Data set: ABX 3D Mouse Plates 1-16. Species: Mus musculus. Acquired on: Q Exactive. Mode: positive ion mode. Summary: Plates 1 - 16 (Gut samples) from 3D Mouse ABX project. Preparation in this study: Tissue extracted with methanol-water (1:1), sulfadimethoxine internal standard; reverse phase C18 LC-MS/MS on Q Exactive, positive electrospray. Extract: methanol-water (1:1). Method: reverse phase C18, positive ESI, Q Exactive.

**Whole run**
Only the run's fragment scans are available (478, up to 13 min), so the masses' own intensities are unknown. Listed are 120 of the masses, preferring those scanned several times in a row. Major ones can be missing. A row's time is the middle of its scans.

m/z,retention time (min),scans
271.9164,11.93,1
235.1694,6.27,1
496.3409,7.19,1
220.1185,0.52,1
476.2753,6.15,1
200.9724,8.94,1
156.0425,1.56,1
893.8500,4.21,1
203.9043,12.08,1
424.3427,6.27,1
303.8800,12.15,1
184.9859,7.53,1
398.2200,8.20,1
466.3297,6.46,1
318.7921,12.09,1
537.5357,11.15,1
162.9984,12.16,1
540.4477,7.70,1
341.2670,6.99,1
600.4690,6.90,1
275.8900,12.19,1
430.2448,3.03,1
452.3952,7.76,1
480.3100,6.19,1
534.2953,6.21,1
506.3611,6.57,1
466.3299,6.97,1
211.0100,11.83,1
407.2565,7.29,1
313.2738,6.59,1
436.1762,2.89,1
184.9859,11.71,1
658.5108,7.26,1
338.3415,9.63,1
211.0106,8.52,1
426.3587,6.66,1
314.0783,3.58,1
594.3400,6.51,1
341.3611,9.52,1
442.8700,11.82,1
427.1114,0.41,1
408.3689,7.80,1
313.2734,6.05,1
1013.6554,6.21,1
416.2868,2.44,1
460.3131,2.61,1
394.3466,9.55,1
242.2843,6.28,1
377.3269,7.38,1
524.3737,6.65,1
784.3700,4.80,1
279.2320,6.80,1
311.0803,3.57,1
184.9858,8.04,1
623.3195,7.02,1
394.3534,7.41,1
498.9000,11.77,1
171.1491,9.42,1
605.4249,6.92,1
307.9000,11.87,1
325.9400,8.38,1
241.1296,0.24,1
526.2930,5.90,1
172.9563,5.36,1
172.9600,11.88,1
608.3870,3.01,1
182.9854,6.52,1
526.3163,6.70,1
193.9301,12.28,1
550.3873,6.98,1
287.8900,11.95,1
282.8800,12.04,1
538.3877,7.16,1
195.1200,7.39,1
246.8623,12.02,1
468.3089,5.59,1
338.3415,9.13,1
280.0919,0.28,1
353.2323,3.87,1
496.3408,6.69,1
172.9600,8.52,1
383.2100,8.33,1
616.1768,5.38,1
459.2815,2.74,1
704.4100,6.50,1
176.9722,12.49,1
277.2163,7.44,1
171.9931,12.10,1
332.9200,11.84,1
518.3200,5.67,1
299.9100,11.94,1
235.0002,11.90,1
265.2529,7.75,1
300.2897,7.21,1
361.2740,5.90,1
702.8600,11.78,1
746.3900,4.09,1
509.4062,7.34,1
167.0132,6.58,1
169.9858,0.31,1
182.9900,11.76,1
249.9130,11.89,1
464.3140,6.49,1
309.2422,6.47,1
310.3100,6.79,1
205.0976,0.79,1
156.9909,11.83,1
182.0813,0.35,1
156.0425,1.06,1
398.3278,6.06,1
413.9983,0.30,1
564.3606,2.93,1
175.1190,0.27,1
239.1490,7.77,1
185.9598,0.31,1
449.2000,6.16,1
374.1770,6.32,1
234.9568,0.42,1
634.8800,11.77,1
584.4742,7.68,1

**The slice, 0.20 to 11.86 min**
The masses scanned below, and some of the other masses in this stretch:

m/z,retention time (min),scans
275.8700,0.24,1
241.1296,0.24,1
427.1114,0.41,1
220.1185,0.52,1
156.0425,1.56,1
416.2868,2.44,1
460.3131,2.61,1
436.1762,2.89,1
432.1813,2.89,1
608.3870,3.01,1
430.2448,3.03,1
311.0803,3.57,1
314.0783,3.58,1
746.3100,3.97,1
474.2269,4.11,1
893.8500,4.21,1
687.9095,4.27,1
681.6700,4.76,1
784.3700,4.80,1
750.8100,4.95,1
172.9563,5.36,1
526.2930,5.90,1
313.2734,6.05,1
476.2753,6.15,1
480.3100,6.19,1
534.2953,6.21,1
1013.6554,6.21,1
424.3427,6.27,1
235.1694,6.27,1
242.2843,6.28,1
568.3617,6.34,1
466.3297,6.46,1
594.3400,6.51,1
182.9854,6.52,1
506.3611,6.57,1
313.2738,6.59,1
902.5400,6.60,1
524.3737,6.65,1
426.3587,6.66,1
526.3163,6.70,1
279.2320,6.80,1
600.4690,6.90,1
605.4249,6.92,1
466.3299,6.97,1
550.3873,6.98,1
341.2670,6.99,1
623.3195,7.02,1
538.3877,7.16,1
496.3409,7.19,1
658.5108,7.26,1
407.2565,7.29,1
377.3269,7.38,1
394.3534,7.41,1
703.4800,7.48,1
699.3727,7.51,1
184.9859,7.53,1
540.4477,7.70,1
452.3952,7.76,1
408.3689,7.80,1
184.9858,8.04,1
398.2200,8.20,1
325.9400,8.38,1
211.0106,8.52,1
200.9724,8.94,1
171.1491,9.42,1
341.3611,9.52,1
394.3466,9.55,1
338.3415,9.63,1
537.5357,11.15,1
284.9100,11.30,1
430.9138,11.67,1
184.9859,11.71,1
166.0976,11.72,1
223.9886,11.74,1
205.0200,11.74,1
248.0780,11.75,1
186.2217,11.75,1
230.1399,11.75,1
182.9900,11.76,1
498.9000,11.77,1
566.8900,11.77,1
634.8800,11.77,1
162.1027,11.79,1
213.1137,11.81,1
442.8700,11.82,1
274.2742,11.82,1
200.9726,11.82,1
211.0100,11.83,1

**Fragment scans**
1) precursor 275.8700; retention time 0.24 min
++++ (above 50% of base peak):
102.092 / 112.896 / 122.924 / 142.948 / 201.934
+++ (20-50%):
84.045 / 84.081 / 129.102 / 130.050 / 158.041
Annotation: Not annotated.

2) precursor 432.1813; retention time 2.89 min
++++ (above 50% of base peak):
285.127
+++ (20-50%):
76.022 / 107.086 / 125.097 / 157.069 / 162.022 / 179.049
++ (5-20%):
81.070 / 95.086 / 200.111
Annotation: Likely formula C18H29N3O7S ([M+H]+, ion C18H30N3O7S+). Confidence 0.87.
Assigned peaks:
m/z 76.022 C2H6NS+
m/z 81.070 C6H9+
m/z 95.086 C7H11+
m/z 107.086 C8H11+
m/z 125.097 C8H13O+
m/z 157.069 C8H13OS+
m/z 162.022 C5H8NO3S+
m/z 200.111 C10H18NOS+
m/z 285.127 C13H21N2O3S+ (C5H9NO4 lost)

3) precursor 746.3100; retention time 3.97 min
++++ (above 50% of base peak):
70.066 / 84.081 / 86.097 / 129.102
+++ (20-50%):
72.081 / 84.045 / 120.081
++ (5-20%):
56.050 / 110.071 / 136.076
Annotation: Candidate ion formulas, none certain: C31H48N5O16+, score 0.13. Fragments with one fitting formula: 136.076 C8H10NO+, 129.102 C6H13N2O+, 120.081 C8H10N+, 110.071 C5H8N3+, 86.097 C5H12N+, 84.081 C5H10N+, 84.045 C4H6NO+, 72.081 C4H10N+, 70.066 C4H8N+, 56.050 C3H6N+. Commonly read as 136.076 (tyrosine immonium), 120.081 (phenylalanine immonium), 86.097 (leucine or isoleucine immonium), though other structures fit.

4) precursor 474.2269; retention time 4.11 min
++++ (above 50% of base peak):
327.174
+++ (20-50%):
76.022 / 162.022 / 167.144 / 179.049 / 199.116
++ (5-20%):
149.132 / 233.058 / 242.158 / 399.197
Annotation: Likely formula C21H35N3O7S ([M+H]+, ion C21H36N3O7S+). Confidence 0.81. Class: Carboxylic acids and derivatives.
Ranked candidates for C21H35N3O7S [M+H]+:
CCCCCCC=CC(CC=O)SCC(NC(=O)CCC(N)C(=O)O)C(=O)NCC(=O)O (in silico) (0.06)
CCCCCCCCC=CC(=O)NC(CCC(=O)NC(CS)C(=O)NCC(=O)O)C(=O)O (in silico) (0.04)
CC(C)C1CCC(C)(C=O)CC1SCC(NC(=O)CCC(N)C(=O)O)C(=O)NCC(=O)O (0.04)
not listed (0.86)
Assigned peaks:
m/z 76.022 C2H6NS+
m/z 149.132 C11H17+
m/z 162.022 C5H8NO3S+
m/z 167.144 C11H19O+
m/z 199.116 C11H19OS+
m/z 242.158 C13H24NOS+
m/z 327.174 C16H27N2O3S+ (C5H9NO4 lost)
m/z 399.197 C19H31N2O5S+ (C2H5NO2 lost)

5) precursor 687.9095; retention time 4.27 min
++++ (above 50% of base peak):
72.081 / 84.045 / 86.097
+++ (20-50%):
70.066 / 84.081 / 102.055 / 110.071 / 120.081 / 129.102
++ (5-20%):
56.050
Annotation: Fragments with one fitting formula: 129.102 C6H13N2O+, 120.081 C8H10N+, 110.071 C5H8N3+, 102.055 C4H8NO2+, 86.097 C5H12N+, 84.081 C5H10N+, 84.045 C4H6NO+, 72.081 C4H10N+, 70.066 C4H8N+, 56.050 C3H6N+. Commonly read as 120.081 (phenylalanine immonium), 110.071 (histidine immonium), 86.097 (leucine or isoleucine immonium), though other structures fit.

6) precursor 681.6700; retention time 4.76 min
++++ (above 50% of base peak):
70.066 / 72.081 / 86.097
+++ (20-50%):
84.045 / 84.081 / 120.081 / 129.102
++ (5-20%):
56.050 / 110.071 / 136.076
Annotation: Candidate ion formulas, none certain: C43H89N2OS+, score 0.19. Fragments with one fitting formula: 136.076 C8H10NO+, 129.102 C6H13N2O+, 120.081 C8H10N+, 110.071 C5H8N3+, 86.097 C5H12N+, 84.081 C5H10N+, 84.045 C4H6NO+, 72.081 C4H10N+, 70.066 C4H8N+, 56.050 C3H6N+. Commonly read as 136.076 (tyrosine immonium), 120.081 (phenylalanine immonium), 110.071 (histidine immonium), though other structures fit.

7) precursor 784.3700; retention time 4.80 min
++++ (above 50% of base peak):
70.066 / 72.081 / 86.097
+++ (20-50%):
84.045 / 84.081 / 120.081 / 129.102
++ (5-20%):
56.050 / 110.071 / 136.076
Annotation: Fragments with one fitting formula: 136.076 C8H10NO+, 129.102 C6H13N2O+, 120.081 C8H10N+, 110.071 C5H8N3+, 86.097 C5H12N+, 84.081 C5H10N+, 84.045 C4H6NO+, 72.081 C4H10N+, 70.066 C4H8N+, 56.050 C3H6N+. Commonly read as 136.076 (tyrosine immonium), 120.081 (phenylalanine immonium), 110.071 (histidine immonium), though other structures fit.

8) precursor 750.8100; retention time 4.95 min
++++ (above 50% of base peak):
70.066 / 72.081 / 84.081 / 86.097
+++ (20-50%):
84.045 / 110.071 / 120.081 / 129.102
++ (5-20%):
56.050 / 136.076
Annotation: Fragments with one fitting formula: 136.076 C8H10NO+, 129.102 C6H13N2O+, 120.081 C8H10N+, 110.071 C5H8N3+, 86.097 C5H12N+, 84.081 C5H10N+, 84.045 C4H6NO+, 72.081 C4H10N+, 70.066 C4H8N+, 56.050 C3H6N+. Commonly read as 136.076 (tyrosine immonium), 120.081 (phenylalanine immonium), 110.071 (histidine immonium), though other structures fit.

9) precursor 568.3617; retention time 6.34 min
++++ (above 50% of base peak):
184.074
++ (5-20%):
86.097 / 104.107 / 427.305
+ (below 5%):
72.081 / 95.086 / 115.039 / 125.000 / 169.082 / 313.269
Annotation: Likely formula C27H54NO9P ([M+H]+, ion C27H55NO9P+). Confidence 0.80. Class: Glycerophospholipids. This scan alone may not settle the call.
Ranked candidates for C27H54NO9P [M+H]+:
COC(=O)CCCCCCCCCCCCCCCCC(=O)OCC(O)COP(=O)([O-])OCC[N+](C)(C)C (in silico) (0.11)
not listed (0.89)
Assigned peaks:
m/z 86.097 C5H12N+
m/z 104.107 C5H14NO+
m/z 125.000 C2H6O4P+
m/z 184.074 C5H15NO4P+
m/z 427.305 C24H43O6+

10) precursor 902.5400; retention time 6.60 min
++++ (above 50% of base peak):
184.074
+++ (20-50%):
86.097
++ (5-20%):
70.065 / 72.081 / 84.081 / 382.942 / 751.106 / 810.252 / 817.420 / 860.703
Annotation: Fragments with one fitting formula: 86.097 C5H12N+, 84.081 C5H10N+, 72.081 C4H10N+, 70.065 C4H8N+.

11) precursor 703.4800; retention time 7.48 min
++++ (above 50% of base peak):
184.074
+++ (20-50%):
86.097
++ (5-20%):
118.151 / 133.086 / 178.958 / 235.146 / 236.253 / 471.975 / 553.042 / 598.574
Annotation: Fragments with one fitting formula: 133.086 C6H13O3+, 86.097 C5H12N+.

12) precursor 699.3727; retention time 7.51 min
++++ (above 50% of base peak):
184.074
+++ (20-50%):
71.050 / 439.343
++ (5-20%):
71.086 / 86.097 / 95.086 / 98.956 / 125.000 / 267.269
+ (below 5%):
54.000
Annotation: Candidate ion formulas, none certain: C41H49F2N4O4+, score 0.44; C38H50F3N4O5+, score 0.43. Fragments with one fitting formula: 95.086 C7H11+, 86.097 C5H12N+, 71.086 C5H11+, 71.050 C4H7O+.

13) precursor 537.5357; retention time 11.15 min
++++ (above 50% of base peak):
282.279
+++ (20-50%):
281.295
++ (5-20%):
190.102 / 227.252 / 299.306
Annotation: Tentatively N-[2-(hexadecanoylamino)ethyl]hexadecanamide, CCCCCCCCCCCCCCCC(=O)NCCNC(=O)CCCCCCCCCCCCCCC or a related isomer (C34H68N2O2, [M+H]+). Confidence 0.52. Class: Fatty Acyls.
Assigned peaks:
m/z 281.295 C18H37N2+
m/z 282.279 C18H36NO+
m/z 299.306 C18H39N2O+

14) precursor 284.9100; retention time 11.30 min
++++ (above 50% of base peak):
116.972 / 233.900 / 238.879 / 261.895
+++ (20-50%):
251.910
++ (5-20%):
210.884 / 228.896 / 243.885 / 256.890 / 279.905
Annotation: Reads as inorganic or metal-containing ion. Confidence 0.80.

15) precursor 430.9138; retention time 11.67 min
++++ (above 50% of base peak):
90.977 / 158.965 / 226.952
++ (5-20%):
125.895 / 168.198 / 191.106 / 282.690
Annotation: Reads as salt cluster ion. Confidence 0.84.

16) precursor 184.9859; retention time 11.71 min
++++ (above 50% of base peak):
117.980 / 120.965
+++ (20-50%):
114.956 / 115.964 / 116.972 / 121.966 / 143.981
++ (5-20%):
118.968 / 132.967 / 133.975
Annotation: Reads as inorganic or metal-containing ion. This scan alone may not settle the call. Confidence 0.78.

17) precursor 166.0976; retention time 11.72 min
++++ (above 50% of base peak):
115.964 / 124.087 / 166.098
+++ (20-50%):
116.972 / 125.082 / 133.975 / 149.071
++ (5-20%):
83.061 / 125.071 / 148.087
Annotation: Likely formula C8H11N3O ([M+H]+, ion C8H12N3O+). This scan alone may not settle the call. Confidence 0.91.
Assigned peaks:
m/z 83.061 C4H7N2+ (C4H5NO lost)
m/z 124.087 C6H10N3+ (C2H2O lost)
m/z 125.071 C6H9N2O+ (C2H3N lost)
m/z 148.087 C8H10N3+ (H2O lost)
m/z 149.071 C8H9N2O+ (NH3 lost)
m/z 166.098 C8H12N3O+ (precursor)

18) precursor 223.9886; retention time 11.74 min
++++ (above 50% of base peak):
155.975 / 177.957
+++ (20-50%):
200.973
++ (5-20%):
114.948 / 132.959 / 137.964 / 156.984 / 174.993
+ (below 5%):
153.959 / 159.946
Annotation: Reads as inorganic or metal-containing ion. Confidence 0.80.

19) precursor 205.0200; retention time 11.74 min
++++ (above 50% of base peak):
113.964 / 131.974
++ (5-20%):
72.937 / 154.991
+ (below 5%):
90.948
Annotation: Reads as inorganic or metal-containing ion. Confidence 0.80.

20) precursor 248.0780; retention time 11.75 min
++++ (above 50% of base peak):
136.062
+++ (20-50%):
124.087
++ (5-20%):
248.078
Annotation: Likely formula C10H9N5O3 ([M+H]+, ion C10H10N5O3+). This scan alone may not settle the call. Confidence 0.77.
Assigned peaks:
m/z 136.062 C5H6N5+ (C5H4O3 lost)
m/z 248.078 C10H10N5O3+ (precursor)

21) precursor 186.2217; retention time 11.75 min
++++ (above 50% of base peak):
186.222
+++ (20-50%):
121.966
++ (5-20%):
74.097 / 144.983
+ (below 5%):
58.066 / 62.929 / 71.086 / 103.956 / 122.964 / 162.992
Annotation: Best ion formula, uncertain: C12H28N+.

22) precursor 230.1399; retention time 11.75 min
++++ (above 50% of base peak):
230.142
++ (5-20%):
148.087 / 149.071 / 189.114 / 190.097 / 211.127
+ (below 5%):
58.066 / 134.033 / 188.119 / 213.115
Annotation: Fragments with one fitting formula: 148.087 C8H10N3+, 58.066 C3H8N+.

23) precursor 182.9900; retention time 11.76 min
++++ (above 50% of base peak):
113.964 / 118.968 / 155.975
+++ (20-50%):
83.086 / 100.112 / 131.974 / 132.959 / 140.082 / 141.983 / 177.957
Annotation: Reads as inorganic or metal-containing ion. This scan alone may not settle the call. Confidence 0.78.

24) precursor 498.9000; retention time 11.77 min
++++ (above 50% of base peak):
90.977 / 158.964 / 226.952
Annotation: Reads as salt cluster ion. Confidence 0.96.

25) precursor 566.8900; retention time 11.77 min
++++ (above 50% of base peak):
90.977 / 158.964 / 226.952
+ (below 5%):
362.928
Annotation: Reads as salt cluster ion. Confidence 0.80.

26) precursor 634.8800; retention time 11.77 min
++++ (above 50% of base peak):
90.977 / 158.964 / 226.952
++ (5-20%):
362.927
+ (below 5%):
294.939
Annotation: Reads as salt cluster ion. Confidence 0.80.

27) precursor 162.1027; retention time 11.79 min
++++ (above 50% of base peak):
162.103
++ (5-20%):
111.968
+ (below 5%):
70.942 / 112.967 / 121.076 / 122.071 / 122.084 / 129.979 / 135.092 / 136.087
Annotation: Ion formula C9H12N3+; adduct and structure open. This scan alone may not settle the call.

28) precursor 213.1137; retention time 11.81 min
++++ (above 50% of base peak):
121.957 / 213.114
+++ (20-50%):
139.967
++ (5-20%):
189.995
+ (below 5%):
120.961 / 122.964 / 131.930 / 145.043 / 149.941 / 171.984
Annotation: Reads as inorganic or metal-containing ion. Confidence 0.80.

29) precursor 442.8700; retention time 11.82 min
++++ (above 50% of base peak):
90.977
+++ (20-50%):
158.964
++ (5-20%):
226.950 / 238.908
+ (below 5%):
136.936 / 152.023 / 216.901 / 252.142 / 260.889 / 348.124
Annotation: Reads as inorganic or metal-containing ion. Confidence 0.80.

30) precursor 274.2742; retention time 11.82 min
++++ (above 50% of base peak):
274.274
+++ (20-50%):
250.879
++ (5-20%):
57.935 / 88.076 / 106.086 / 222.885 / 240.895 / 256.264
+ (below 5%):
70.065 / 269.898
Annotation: Ion formula C16H36NO2+; adduct and structure open.

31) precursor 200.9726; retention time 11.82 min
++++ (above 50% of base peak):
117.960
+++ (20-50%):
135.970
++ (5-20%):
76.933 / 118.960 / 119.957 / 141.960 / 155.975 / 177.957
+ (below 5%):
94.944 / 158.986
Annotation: Reads as inorganic or metal-containing ion. Confidence 0.80.

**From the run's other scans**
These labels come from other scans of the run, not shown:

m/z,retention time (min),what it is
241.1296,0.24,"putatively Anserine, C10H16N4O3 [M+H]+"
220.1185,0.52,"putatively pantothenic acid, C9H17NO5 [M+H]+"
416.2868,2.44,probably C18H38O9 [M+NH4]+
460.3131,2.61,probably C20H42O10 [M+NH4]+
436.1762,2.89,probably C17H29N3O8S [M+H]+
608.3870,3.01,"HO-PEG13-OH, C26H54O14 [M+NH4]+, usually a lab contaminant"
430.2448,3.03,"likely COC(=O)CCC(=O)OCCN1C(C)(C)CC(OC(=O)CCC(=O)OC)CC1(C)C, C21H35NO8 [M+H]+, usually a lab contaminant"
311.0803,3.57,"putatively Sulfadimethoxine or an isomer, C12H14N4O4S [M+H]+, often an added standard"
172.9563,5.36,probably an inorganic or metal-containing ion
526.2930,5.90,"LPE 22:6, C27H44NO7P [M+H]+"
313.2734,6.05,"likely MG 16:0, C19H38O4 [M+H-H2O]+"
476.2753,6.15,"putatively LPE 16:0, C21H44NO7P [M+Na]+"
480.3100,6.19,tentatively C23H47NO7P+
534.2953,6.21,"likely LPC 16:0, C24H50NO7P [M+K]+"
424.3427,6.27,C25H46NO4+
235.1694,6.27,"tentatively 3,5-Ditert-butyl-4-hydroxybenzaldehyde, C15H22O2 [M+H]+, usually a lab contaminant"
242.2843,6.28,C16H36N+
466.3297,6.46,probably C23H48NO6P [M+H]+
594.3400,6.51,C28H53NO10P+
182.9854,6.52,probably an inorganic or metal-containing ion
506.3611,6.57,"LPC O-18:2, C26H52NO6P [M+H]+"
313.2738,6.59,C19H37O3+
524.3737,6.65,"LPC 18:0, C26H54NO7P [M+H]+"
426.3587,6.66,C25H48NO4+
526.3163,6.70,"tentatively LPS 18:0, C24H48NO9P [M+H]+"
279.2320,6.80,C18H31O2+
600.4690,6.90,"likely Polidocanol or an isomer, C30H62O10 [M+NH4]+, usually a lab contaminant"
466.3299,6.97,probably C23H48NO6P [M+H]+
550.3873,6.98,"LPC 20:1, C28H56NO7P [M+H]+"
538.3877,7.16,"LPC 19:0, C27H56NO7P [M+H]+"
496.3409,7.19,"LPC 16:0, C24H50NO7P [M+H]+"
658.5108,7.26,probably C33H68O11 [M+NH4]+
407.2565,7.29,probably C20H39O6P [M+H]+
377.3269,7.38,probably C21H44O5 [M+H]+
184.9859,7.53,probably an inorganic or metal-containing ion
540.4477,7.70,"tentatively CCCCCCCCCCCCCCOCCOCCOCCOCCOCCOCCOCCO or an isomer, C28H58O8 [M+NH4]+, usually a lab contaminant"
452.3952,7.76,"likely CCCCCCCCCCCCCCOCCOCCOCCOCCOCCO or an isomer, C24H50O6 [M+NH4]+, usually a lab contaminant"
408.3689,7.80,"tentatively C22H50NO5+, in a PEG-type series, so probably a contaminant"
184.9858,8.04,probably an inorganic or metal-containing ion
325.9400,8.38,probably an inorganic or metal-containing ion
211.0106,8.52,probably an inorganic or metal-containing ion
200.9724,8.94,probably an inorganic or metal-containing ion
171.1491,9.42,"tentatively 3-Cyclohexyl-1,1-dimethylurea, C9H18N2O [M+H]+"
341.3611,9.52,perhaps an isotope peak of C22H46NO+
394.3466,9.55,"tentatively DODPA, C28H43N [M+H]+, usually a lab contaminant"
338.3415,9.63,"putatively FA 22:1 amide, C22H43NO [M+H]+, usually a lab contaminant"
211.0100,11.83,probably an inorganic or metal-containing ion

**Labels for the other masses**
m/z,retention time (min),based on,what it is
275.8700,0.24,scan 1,unlabelled
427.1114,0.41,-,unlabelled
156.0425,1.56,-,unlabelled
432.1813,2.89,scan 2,probably C18H29N3O7S [M+H]+
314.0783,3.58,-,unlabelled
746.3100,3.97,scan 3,unlabelled
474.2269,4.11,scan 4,probably C21H35N3O7S [M+H]+
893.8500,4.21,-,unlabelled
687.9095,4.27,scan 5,unlabelled
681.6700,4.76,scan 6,unlabelled
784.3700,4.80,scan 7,unlabelled
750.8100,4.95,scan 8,unlabelled
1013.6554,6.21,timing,probably [2M+Na]+ of the molecule that gives 534.2953 (likely LPC 16:0)
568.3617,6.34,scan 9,probably C27H54NO9P [M+H]+
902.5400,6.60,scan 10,unlabelled
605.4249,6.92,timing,"probably [M+Na]+ of the molecule that gives 600.4690 (likely Polidocanol or an isomer), usually a lab contaminant"
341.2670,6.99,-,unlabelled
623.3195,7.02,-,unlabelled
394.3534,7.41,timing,probably [M+NH4]+ of the molecule that gives 377.3269 (C21H44O5)
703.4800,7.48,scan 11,unlabelled
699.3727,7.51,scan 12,unlabelled
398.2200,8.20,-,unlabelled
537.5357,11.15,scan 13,"tentatively N-[2-(hexadecanoylamino)ethyl]hexadecanamide or an isomer, C34H68N2O2 [M+H]+, usually a lab contaminant"
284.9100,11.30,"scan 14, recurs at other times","probably an inorganic or metal-containing ion (perhaps background, or a peak's tail)"
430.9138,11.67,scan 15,probably a salt cluster ion
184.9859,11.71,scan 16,probably an inorganic or metal-containing ion
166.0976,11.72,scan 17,probably C8H11N3O [M+H]+
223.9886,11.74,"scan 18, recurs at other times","probably an inorganic or metal-containing ion (perhaps background, or a peak's tail)"
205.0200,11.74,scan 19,probably an inorganic or metal-containing ion
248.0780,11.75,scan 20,probably C10H9N5O3 [M+H]+
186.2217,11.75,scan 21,tentatively C12H28N+
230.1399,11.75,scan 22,unlabelled
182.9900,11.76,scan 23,probably an inorganic or metal-containing ion
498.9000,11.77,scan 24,probably a salt cluster ion
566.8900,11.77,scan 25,probably a salt cluster ion
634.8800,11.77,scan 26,probably a salt cluster ion
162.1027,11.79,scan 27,probably C9H12N3+
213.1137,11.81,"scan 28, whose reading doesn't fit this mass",unlabelled
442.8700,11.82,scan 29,probably an inorganic or metal-containing ion
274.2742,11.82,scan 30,probably C16H36NO2+
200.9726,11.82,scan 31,probably an inorganic or metal-containing ion

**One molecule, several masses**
- At 6.21 min, 2 masses probably come from one molecule, likely LPC 16:0 (C24H50NO7P): 534.2953 [M+K]+ and 1013.6554 [2M+Na]+.
- At 6.90 min, 2 masses probably come from one molecule, likely Polidocanol or an isomer (C30H62O10), usually a lab contaminant: 600.4690 [M+NH4]+ and 605.4249 [M+Na]+.
- At 7.38 min, 2 masses probably come from one molecule, C21H44O5: 377.3269 [M+H]+ and 394.3534 [M+NH4]+.